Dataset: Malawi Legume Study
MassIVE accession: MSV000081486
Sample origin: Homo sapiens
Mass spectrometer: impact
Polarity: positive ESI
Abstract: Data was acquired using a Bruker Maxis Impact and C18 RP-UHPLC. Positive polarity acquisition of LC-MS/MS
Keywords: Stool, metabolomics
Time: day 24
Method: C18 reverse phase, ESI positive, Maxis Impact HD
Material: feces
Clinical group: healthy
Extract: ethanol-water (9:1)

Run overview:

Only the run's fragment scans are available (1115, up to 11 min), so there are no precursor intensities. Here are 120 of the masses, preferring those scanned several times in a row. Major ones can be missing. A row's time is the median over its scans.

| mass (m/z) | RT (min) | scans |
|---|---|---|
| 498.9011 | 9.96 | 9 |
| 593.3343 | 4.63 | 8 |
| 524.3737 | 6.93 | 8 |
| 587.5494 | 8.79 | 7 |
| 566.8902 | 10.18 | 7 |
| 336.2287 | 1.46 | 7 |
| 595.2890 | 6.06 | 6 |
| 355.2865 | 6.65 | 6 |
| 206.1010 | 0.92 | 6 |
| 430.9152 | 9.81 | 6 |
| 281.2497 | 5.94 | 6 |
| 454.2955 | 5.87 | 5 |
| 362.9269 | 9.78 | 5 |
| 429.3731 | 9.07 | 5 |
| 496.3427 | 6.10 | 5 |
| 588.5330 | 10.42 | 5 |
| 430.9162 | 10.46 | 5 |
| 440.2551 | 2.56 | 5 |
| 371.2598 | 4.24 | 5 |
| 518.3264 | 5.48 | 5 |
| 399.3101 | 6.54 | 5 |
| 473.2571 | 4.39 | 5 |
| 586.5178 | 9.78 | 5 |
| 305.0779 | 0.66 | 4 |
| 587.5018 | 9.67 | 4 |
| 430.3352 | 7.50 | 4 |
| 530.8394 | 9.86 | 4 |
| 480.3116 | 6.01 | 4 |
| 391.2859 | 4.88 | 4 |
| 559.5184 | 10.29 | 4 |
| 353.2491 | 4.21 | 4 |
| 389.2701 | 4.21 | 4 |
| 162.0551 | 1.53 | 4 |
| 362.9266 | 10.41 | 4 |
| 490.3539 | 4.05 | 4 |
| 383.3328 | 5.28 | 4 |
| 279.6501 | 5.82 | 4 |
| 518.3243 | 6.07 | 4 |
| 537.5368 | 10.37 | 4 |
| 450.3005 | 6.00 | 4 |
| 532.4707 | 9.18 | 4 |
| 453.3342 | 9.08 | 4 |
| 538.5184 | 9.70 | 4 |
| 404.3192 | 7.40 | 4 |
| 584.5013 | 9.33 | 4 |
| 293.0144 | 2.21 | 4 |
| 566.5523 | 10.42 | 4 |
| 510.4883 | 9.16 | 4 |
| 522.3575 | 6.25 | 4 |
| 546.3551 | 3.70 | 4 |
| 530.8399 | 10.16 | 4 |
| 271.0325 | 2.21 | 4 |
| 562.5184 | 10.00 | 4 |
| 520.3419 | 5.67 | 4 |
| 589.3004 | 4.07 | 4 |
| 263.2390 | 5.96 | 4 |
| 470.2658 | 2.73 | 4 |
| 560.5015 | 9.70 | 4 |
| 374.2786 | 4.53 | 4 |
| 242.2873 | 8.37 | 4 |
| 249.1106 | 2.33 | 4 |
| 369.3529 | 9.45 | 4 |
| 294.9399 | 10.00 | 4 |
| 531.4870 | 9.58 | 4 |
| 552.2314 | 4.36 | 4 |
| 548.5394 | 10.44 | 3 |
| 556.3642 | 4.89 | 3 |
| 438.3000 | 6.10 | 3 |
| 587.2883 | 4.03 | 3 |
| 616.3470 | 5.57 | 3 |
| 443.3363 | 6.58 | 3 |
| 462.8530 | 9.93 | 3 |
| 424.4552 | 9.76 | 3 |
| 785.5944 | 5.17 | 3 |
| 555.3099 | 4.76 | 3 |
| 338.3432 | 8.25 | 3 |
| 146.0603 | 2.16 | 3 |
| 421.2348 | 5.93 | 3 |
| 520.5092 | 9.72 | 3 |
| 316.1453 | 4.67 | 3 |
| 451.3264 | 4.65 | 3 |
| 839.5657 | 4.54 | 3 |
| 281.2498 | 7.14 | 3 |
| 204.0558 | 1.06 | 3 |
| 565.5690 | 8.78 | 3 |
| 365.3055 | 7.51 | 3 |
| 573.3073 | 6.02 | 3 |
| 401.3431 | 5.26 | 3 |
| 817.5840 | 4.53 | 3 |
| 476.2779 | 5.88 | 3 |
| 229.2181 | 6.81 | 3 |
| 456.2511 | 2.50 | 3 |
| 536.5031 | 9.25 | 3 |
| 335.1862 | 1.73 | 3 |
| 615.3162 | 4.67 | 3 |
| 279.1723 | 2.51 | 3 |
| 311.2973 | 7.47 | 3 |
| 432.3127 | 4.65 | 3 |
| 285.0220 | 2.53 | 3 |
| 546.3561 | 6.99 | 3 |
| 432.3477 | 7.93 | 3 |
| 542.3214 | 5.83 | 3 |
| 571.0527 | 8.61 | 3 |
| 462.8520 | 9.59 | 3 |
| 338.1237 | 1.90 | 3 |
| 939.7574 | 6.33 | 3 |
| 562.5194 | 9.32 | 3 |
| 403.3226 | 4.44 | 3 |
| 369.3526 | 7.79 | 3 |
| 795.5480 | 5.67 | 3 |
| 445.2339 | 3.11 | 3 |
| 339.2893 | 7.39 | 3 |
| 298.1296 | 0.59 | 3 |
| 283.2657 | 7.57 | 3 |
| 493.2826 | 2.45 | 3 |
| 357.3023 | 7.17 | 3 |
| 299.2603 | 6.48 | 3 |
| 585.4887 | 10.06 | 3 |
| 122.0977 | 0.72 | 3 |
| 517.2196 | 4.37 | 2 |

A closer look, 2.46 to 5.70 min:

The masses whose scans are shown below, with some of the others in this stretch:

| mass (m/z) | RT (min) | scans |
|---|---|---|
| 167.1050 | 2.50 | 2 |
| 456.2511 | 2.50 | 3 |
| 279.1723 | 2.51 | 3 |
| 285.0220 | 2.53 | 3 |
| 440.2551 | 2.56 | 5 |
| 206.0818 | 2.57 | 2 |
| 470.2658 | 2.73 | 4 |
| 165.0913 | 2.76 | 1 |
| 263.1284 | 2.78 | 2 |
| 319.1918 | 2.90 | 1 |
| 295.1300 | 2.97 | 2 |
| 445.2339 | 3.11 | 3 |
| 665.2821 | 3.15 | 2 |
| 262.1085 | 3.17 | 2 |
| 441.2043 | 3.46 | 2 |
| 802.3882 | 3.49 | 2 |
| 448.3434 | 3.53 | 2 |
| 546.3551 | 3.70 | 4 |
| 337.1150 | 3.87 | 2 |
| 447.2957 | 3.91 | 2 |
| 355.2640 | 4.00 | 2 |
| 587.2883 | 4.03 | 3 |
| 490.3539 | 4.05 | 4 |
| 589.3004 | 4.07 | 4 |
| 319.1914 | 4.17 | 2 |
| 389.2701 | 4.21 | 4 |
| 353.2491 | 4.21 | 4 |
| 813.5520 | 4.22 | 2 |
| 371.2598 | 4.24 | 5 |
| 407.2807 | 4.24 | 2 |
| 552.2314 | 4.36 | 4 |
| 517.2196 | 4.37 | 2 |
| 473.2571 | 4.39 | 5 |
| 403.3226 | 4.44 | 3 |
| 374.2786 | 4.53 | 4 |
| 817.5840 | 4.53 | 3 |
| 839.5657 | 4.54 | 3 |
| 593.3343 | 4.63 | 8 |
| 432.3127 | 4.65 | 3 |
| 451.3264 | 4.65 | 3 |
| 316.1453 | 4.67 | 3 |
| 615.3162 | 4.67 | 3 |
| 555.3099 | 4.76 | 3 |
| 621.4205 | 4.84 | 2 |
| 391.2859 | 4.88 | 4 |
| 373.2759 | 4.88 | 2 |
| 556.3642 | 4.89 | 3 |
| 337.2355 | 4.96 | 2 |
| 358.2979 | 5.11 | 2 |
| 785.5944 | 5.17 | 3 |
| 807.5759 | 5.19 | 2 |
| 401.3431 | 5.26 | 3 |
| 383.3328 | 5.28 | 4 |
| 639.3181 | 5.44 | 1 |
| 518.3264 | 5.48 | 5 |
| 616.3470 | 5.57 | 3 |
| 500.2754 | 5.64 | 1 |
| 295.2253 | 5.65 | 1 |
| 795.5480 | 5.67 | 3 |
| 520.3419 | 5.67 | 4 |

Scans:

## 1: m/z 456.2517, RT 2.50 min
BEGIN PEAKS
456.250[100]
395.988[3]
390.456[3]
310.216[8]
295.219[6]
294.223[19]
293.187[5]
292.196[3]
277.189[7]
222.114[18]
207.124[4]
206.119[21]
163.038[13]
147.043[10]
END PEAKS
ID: C25H34N3O5+; most likely C25H33N3O5 as [M+H]+. No structure assigned.
Peak assignments: m/z 206.119 C12H16NO2+; m/z 222.114 C12H16NO3+; m/z 293.187 C16H25N2O3+; m/z 294.223 C21H28N+; m/z 295.219 C20H27N2+; m/z 310.216 C21H28NO+; m/z 456.250 C25H34N3O5+ precursor

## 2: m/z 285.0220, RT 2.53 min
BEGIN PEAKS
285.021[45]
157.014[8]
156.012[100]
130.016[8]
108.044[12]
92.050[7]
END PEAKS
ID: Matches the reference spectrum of Sulfachloropyridazine. Formula C10H9ClN4O2S, ion [M+H]+, structure Nc1ccc(S(=O)(=O)Nc2ccc(Cl)nn2)cc1. The spectrum does not separate it from Sulfaclozine (Nc1ccc(S(=O)(=O)Nc2cncc(Cl)n2)cc1).
Peak assignments: m/z 92.050 C6H6N+; m/z 108.044 C6H6NO+; m/z 130.016 C4H5ClN3+; m/z 156.012 C6H6NO2S+; m/z 285.021 C10H10ClN4O2S+ precursor

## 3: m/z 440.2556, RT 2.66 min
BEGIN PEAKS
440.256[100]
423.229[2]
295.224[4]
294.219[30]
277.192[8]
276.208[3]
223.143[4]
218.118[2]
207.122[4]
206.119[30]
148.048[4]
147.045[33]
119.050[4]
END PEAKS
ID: Level 3: related to the [M+H]+ ion of Dicoumaroyl Spermidine, O=C(C=Cc1ccc(O)cc1)NCCCCNCCCNC(=O)C=Cc1ccc(O)cc1, with +H2 (+2.0157 Da). Formula C25H33N3O4, [M+H]+. Most simply two more hydrogens (a reduced form), position undetermined. The formula is firmer than the structure.
Peak assignments: m/z 119.050 C8H7O+; m/z 147.045 C9H7O2+; m/z 206.119 C12H16NO2+; m/z 223.143 C12H19N2O2+; m/z 276.208 C16H26N3O+; m/z 277.192 C16H25N2O2+; m/z 294.219 C16H28N3O2+; m/z 423.229 C25H31N2O4+; m/z 440.256 C25H34N3O4+ precursor

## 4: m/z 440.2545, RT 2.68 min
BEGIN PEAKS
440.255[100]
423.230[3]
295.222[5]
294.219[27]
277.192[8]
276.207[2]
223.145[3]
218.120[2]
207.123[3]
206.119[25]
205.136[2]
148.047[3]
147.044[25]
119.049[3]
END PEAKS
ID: Ion formula C25H34N3O4+; adduct and structure open. Likely class: Cinnamic acids and derivatives.
Peak assignments: m/z 119.049 C8H7O+; m/z 147.044 C9H7O2+; m/z 205.136 C12H17N2O+; m/z 206.119 C12H16NO2+; m/z 218.120 C13H16NO2+; m/z 223.145 C12H19N2O2+; m/z 276.207 C16H26N3O+; m/z 277.192 C16H25N2O2+; m/z 294.219 C16H28N3O2+; m/z 423.230 C25H31N2O4+; m/z 440.255 C25H34N3O4+ precursor

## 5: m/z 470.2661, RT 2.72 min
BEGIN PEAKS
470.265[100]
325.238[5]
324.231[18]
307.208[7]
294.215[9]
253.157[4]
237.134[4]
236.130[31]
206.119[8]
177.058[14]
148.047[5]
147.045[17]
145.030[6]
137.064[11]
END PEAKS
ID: C26H36N3O5+; most likely C26H35N3O5 as [M+H]+. No structure assigned.
Peak assignments: m/z 145.030 C9H5O2+; m/z 147.045 C9H7O2+; m/z 206.119 C12H16NO2+; m/z 236.130 C13H18NO3+; m/z 307.208 C22H27O+; m/z 470.265 C26H36N3O5+ precursor

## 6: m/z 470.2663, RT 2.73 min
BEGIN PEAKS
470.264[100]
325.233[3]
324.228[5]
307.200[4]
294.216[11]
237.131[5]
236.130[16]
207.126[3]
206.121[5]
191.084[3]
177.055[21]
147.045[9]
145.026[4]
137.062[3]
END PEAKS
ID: C26H36N3O5+; most likely C26H35N3O5 as [M+H]+. No structure assigned. Likely class: Cinnamic acids and derivatives.
Peak assignments: m/z 147.045 C9H7O2+; m/z 177.055 C10H9O3+; m/z 191.084 C10H11N2O2+; m/z 236.130 C13H18NO3+; m/z 294.216 C16H28N3O2+; m/z 307.200 C17H27N2O3+; m/z 324.228 C17H30N3O3+; m/z 470.264 C26H36N3O5+ precursor

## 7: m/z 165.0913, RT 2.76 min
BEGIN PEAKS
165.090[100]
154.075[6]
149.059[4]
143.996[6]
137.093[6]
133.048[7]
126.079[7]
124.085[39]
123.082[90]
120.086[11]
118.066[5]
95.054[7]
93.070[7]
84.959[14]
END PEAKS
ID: Best ion formula, uncertain: C10H13O2+.
Peak assignments: m/z 93.070 C7H9+; m/z 123.082 C8H11O+; m/z 149.059 C9H9O2+; m/z 165.090 C10H13O2+ precursor
Structure candidates for C10H12O2 [M+H]+, most likely first: 0.04 4,5-di(ethylidene)-2-methylcyclopentane-1,3-dione, CC=C1C(=O)C(C)C(=O)C1=CC; 0.04 (5-ethenylcyclohexa-1,3-dien-1-yl) acetate, C=CC1C=CC=C(OC(C)=O)C1; 0.03 3'-methylidenespiro[1,3-dioxole-2,6'-bicyclo[3.2.0]heptane], C=C1CC2CC3(OC=CO3)C2C1; 0.89 something else

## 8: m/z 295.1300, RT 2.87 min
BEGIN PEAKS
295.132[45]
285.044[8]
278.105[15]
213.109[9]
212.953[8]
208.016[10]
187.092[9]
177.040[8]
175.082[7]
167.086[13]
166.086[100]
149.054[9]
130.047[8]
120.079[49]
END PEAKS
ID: Tentatively Glutamylphenylalanine, NC(CCC(=O)NC(Cc1ccccc1)C(=O)O)C(=O)O (C14H18N2O5, [M+H]+). Likely class: Carboxylic acids and derivatives.
Peak assignments: m/z 166.086 C9H12NO2+; m/z 167.086 C13H11+; m/z 278.105 C14H16NO5+; m/z 295.132 C14H19N2O5+ precursor
Structure candidates for C14H18N2O5 [M+H]+, most likely first: 0.58 Glutamylphenylalanine, NC(CCC(=O)NC(Cc1ccccc1)C(=O)O)C(=O)O; 0.08 COC(=O)NCCC(=O)NC(Cc1ccccc1)C(=O)O; 0.06 4-amino-4-[(1-carboxy-2-phenylethyl)carbamoyl]butanoic acid, NC(CCC(=O)O)C(=O)NC(Cc1ccccc1)C(=O)O; 0.28 something else

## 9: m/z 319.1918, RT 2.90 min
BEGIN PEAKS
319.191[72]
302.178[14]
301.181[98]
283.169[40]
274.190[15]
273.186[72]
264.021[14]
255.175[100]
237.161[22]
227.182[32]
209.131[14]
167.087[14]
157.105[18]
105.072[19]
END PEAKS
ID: C19H27O4+; most likely C19H26O4 as [M+H]+. No structure assigned.
Peak assignments: m/z 167.087 C13H11+; m/z 255.175 C18H23O+; m/z 273.186 C18H25O2+; m/z 283.169 C19H23O2+; m/z 301.181 C19H25O3+; m/z 319.191 C19H27O4+ precursor

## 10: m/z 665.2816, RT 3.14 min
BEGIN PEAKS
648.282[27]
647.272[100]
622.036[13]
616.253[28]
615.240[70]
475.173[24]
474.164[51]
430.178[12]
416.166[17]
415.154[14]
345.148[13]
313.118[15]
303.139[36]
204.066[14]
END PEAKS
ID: Precursor loses H2O to 647.272. Tentative formulas, best first: C32H40F3N4O8+, score 0.83. Top candidate: [M+H]+ of C32H39F3N4O8. Assuming C32H40F3N4O8+: fragment formulas: 647.272 C32H38F3N4O7+, 474.164 C24H23F3N3O4+. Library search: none.

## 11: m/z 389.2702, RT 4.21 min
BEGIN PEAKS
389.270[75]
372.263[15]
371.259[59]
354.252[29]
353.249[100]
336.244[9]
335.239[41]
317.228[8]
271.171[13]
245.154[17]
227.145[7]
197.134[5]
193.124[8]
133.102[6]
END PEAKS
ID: Ion formula C24H37O4+; adduct and structure open. May be an in-source fragment.
Peak assignments: m/z 133.102 C10H13+; m/z 193.124 C12H17O2+; m/z 197.134 C15H17+; m/z 227.145 C16H19O+; m/z 245.154 C16H21O2+; m/z 271.171 C18H23O2+; m/z 317.228 C24H29+; m/z 335.239 C24H31O+; m/z 353.249 C24H33O2+; m/z 371.259 C24H35O3+; m/z 389.270 C24H37O4+ precursor

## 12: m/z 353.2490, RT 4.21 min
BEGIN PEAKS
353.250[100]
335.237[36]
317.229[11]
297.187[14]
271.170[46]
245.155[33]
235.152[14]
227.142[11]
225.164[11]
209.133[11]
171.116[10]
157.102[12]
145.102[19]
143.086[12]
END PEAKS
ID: Ion formula C24H33O2+; adduct and structure open. Likely class: Steroids and steroid derivatives.
Peak assignments: m/z 143.086 C11H11+; m/z 145.102 C11H13+; m/z 157.102 C12H13+; m/z 171.116 C13H15+; m/z 209.133 C16H17+; m/z 225.164 C17H21+; m/z 227.142 C16H19O+; m/z 245.155 C16H21O2+; m/z 271.170 C18H23O2+; m/z 297.187 C20H25O2+; m/z 317.229 C24H29+; m/z 335.237 C24H31O+; m/z 353.250 C24H33O2+ precursor

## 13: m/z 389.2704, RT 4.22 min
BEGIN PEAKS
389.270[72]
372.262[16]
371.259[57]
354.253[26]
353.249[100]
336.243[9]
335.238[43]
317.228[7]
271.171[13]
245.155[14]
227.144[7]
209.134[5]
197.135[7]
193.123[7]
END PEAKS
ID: Ion formula C24H37O4+; adduct and structure open. Likely class: Steroids and steroid derivatives. May be an in-source fragment.
Peak assignments: m/z 193.123 C12H17O2+; m/z 209.134 C16H17+; m/z 227.144 C16H19O+; m/z 245.155 C16H21O2+; m/z 271.171 C18H23O2+; m/z 317.228 C24H29+; m/z 335.238 C24H31O+; m/z 353.249 C24H33O2+; m/z 371.259 C24H35O3+; m/z 389.270 C24H37O4+ precursor

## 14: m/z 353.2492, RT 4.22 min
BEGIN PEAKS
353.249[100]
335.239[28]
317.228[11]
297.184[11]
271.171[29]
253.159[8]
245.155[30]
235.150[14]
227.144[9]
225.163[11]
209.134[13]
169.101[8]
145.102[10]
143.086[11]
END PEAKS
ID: Ion formula C24H33O2+; adduct and structure open. Likely class: Steroids and steroid derivatives.
Peak assignments: m/z 143.086 C11H11+; m/z 145.102 C11H13+; m/z 169.101 C13H13+; m/z 209.134 C16H17+; m/z 225.163 C17H21+; m/z 227.144 C16H19O+; m/z 235.150 C18H19+; m/z 245.155 C16H21O2+; m/z 253.159 C18H21O+; m/z 271.171 C18H23O2+; m/z 297.184 C20H25O2+; m/z 317.228 C24H29+; m/z 335.239 C24H31O+; m/z 353.249 C24H33O2+ precursor

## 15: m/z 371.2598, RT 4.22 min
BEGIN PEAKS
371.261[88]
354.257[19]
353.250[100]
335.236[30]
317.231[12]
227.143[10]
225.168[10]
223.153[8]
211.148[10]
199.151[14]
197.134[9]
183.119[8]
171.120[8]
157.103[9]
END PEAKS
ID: Ion formula C24H35O3+; adduct and structure open. May be an in-source fragment.
Peak assignments: m/z 157.103 C12H13+; m/z 197.134 C15H17+; m/z 211.148 C16H19+; m/z 227.143 C16H19O+; m/z 335.236 C24H31O+; m/z 353.250 C24H33O2+; m/z 371.261 C24H35O3+ precursor

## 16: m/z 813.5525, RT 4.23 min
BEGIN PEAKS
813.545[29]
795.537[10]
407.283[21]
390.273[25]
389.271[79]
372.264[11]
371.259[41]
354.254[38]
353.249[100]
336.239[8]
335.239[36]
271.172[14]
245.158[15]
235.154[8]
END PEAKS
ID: Ion formula C48H77O10+; adduct and structure open. Likely class: Steroids and steroid derivatives.
Peak assignments: m/z 235.154 C11H23O5+; m/z 335.239 C24H31O+; m/z 353.249 C24H33O2+; m/z 371.259 C24H35O3+; m/z 389.271 C24H37O4+; m/z 407.283 C24H39O5+; m/z 795.537 C48H75O9+; m/z 813.545 C48H77O10+ precursor

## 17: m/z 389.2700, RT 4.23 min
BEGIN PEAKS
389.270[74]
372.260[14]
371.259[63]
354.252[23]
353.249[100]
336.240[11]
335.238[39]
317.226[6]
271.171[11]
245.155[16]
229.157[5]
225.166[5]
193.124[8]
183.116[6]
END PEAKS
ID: Ion formula C24H37O4+; adduct and structure open. May be an in-source fragment.
Peak assignments: m/z 183.116 C14H15+; m/z 193.124 C12H17O2+; m/z 225.166 C17H21+; m/z 245.155 C16H21O2+; m/z 271.171 C18H23O2+; m/z 317.226 C24H29+; m/z 335.238 C24H31O+; m/z 353.249 C24H33O2+; m/z 371.259 C24H35O3+; m/z 389.270 C24H37O4+ precursor

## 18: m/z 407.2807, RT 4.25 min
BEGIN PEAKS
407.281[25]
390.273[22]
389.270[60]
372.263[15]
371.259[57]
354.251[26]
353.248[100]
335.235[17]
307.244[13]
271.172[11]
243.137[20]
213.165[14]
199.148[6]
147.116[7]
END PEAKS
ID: Ion formula C24H39O5+; adduct and structure open. Likely class: Steroids and steroid derivatives. May be an in-source fragment.
Peak assignments: m/z 147.116 C11H15+; m/z 199.148 C15H19+; m/z 213.165 C16H21+; m/z 307.244 C23H31+; m/z 335.235 C24H31O+; m/z 353.248 C24H33O2+; m/z 371.259 C24H35O3+; m/z 389.270 C24H37O4+; m/z 407.281 C24H39O5+ precursor

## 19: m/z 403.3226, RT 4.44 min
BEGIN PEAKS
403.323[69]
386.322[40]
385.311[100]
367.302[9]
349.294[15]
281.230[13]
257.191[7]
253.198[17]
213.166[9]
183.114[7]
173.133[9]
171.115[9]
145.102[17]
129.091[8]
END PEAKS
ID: Ion formula C26H43O3+; adduct and structure open. Likely class: Steroids and steroid derivatives.
Peak assignments: m/z 129.091 C7H13O2+; m/z 145.102 C11H13+; m/z 173.133 C13H17+; m/z 213.166 C16H21+; m/z 257.191 C18H25O+; m/z 367.302 C26H39O+; m/z 385.311 C26H41O2+; m/z 403.323 C26H43O3+ precursor

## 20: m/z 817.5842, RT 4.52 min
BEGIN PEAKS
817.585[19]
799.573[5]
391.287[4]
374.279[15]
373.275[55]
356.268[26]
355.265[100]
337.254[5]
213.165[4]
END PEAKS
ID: Ion formula C48H81O10+; adduct and structure open. Likely class: Steroids and steroid derivatives.
Peak assignments: m/z 213.165 C16H21+; m/z 337.254 C24H33O+; m/z 355.265 C24H35O2+; m/z 373.275 C24H37O3+; m/z 391.287 C24H39O4+; m/z 799.573 C48H79O9+; m/z 817.585 C48H81O10+ precursor

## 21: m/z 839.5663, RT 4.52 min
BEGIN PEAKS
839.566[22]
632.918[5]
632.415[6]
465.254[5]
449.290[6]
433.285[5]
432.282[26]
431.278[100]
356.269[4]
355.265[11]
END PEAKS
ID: Ion formula C48H80NaO10+; adduct and structure open. Likely class: Steroids and steroid derivatives.
Peak assignments: m/z 355.265 C24H35O2+; m/z 839.566 C48H80NaO10+ precursor

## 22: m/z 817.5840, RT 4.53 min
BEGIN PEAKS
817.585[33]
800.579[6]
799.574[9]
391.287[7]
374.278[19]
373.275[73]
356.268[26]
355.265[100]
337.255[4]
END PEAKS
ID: Ion formula C48H81O10+; adduct and structure open.
Peak assignments: m/z 337.255 C24H33O+; m/z 355.265 C24H35O2+; m/z 373.275 C24H37O3+; m/z 391.287 C24H39O4+; m/z 799.574 C48H79O9+; m/z 817.585 C48H81O10+ precursor

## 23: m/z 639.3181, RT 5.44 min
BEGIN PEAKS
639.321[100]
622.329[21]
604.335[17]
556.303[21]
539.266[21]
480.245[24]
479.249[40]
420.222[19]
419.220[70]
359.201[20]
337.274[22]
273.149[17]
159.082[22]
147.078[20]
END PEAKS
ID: Formula: undetermined. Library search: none.

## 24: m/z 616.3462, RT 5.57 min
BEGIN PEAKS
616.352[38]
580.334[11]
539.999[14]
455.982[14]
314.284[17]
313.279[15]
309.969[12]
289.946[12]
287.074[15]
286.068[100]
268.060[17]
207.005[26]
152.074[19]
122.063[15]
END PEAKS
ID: C27H55NO12P+; most likely C27H54NO12P as [M+H]+. No structure assigned. Likely class: Glycerophospholipids. This scan alone may not settle the call.
Peak assignments: m/z 207.005 C6H8O6P+; m/z 286.068 C8H17NO8P+; m/z 314.284 C22H36N+; m/z 616.352 C27H55NO12P+ precursor
Structure candidates for C27H54NO12P [M+H]+, most likely first: 0.27 CCCCCCCCCCCCCCCC(=O)OCC(O)COP(=O)(O)OCCNCC1(O)OCC(O)C(O)C1O; 0.17 CCCCCCCCCCCCCCCC(=O)OC(CO)COP(=O)(O)OCCNCC1(O)OCC(O)C(O)C1O; 0.56 something else

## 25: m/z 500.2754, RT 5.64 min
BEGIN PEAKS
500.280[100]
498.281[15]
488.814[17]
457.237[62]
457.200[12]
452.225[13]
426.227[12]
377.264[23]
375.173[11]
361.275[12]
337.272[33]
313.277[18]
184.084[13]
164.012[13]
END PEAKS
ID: Best ion formula, uncertain: C23H44NNaO7P+. This scan alone may not settle the call.

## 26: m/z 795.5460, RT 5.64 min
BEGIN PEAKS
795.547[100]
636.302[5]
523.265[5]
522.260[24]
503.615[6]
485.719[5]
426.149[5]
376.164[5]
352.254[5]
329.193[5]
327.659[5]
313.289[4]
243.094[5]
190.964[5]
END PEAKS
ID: Best ion formula, uncertain: C39H80NaO14+. Another ion of the same compound would help confirm this.

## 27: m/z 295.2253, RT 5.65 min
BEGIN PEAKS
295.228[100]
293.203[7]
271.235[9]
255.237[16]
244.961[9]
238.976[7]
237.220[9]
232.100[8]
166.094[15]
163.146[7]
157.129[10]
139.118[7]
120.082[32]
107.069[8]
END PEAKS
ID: By mass alone: 107.069 C4H11O3+. Formula: undetermined. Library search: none.

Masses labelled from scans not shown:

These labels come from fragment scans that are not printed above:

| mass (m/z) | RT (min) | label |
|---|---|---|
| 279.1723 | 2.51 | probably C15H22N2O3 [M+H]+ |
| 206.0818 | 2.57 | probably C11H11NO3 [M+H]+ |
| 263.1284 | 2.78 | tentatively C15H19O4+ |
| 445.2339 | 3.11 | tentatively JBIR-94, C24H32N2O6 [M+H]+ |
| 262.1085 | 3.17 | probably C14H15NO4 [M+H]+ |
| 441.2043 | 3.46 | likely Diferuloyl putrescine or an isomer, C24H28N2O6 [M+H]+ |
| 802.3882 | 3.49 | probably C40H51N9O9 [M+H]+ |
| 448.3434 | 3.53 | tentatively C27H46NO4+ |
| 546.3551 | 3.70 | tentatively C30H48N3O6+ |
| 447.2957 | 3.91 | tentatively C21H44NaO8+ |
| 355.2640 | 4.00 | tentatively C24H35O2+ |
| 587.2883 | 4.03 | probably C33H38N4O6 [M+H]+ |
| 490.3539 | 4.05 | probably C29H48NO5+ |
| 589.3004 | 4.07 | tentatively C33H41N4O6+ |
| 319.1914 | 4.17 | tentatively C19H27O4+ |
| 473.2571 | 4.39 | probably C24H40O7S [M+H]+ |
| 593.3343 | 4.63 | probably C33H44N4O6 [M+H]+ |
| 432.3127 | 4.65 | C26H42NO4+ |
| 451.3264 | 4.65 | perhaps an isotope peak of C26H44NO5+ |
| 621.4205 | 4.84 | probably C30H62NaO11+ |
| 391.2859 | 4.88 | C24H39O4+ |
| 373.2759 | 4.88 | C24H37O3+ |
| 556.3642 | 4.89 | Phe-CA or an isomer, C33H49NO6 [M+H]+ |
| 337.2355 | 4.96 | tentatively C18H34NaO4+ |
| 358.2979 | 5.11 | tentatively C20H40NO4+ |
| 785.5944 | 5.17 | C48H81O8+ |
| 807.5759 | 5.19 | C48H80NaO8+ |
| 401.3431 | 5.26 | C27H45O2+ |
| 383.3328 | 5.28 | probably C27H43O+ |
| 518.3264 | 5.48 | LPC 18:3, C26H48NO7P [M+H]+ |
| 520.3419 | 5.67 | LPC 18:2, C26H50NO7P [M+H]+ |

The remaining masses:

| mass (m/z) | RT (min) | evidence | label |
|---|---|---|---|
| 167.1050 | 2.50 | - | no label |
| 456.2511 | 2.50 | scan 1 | probably C25H33N3O5 [M+H]+ |
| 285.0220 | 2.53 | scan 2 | putatively Sulfachloropyridazine or an isomer, C10H9ClN4O2S [M+H]+, often an added standard |
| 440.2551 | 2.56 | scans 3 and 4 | probably C25H33N3O4 [M+H]+ |
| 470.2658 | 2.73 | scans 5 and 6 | probably C26H35N3O5 [M+H]+ |
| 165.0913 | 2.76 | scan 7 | tentatively C10H13O2+ |
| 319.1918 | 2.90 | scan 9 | probably C19H26O4 [M+H]+ |
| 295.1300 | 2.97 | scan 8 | tentatively Glutamylphenylalanine, C14H18N2O5 [M+H]+ |
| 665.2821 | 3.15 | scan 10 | no label |
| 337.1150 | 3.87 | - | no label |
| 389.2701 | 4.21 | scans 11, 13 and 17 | C24H37O4+ |
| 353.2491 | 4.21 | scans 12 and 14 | C24H33O2+ |
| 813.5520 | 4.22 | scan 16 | C48H77O10+ |
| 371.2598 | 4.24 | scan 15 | C24H35O3+ |
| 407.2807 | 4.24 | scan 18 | C24H39O5+ |
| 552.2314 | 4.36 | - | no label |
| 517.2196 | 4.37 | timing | probably [M+2Na-H]+ of the molecule that gives 473.2571 (C24H40O7S) |
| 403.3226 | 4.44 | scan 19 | C26H43O3+ |
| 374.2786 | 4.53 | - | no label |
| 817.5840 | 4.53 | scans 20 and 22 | C48H81O10+ |
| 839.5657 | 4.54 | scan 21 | C48H80NaO10+ |
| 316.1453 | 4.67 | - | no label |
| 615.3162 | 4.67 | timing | probably [M+Na]+ of the molecule that gives 593.3343 (C33H44N4O6) |
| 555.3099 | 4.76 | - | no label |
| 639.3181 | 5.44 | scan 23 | no label |
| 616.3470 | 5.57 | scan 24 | probably C27H54NO12P [M+H]+ |
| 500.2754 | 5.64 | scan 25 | tentatively C23H44NNaO7P+ |
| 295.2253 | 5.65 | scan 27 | no label |
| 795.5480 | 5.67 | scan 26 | tentatively C39H80NaO14+ |

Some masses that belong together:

- At 4.39 min, 2 masses probably come from one molecule, C24H40O7S: 473.2571 [M+H]+ and 517.2196 [M+2Na-H]+.
- At 4.63 min, 2 masses probably come from one molecule, C33H44N4O6: 593.3343 [M+H]+ and 615.3162 [M+Na]+.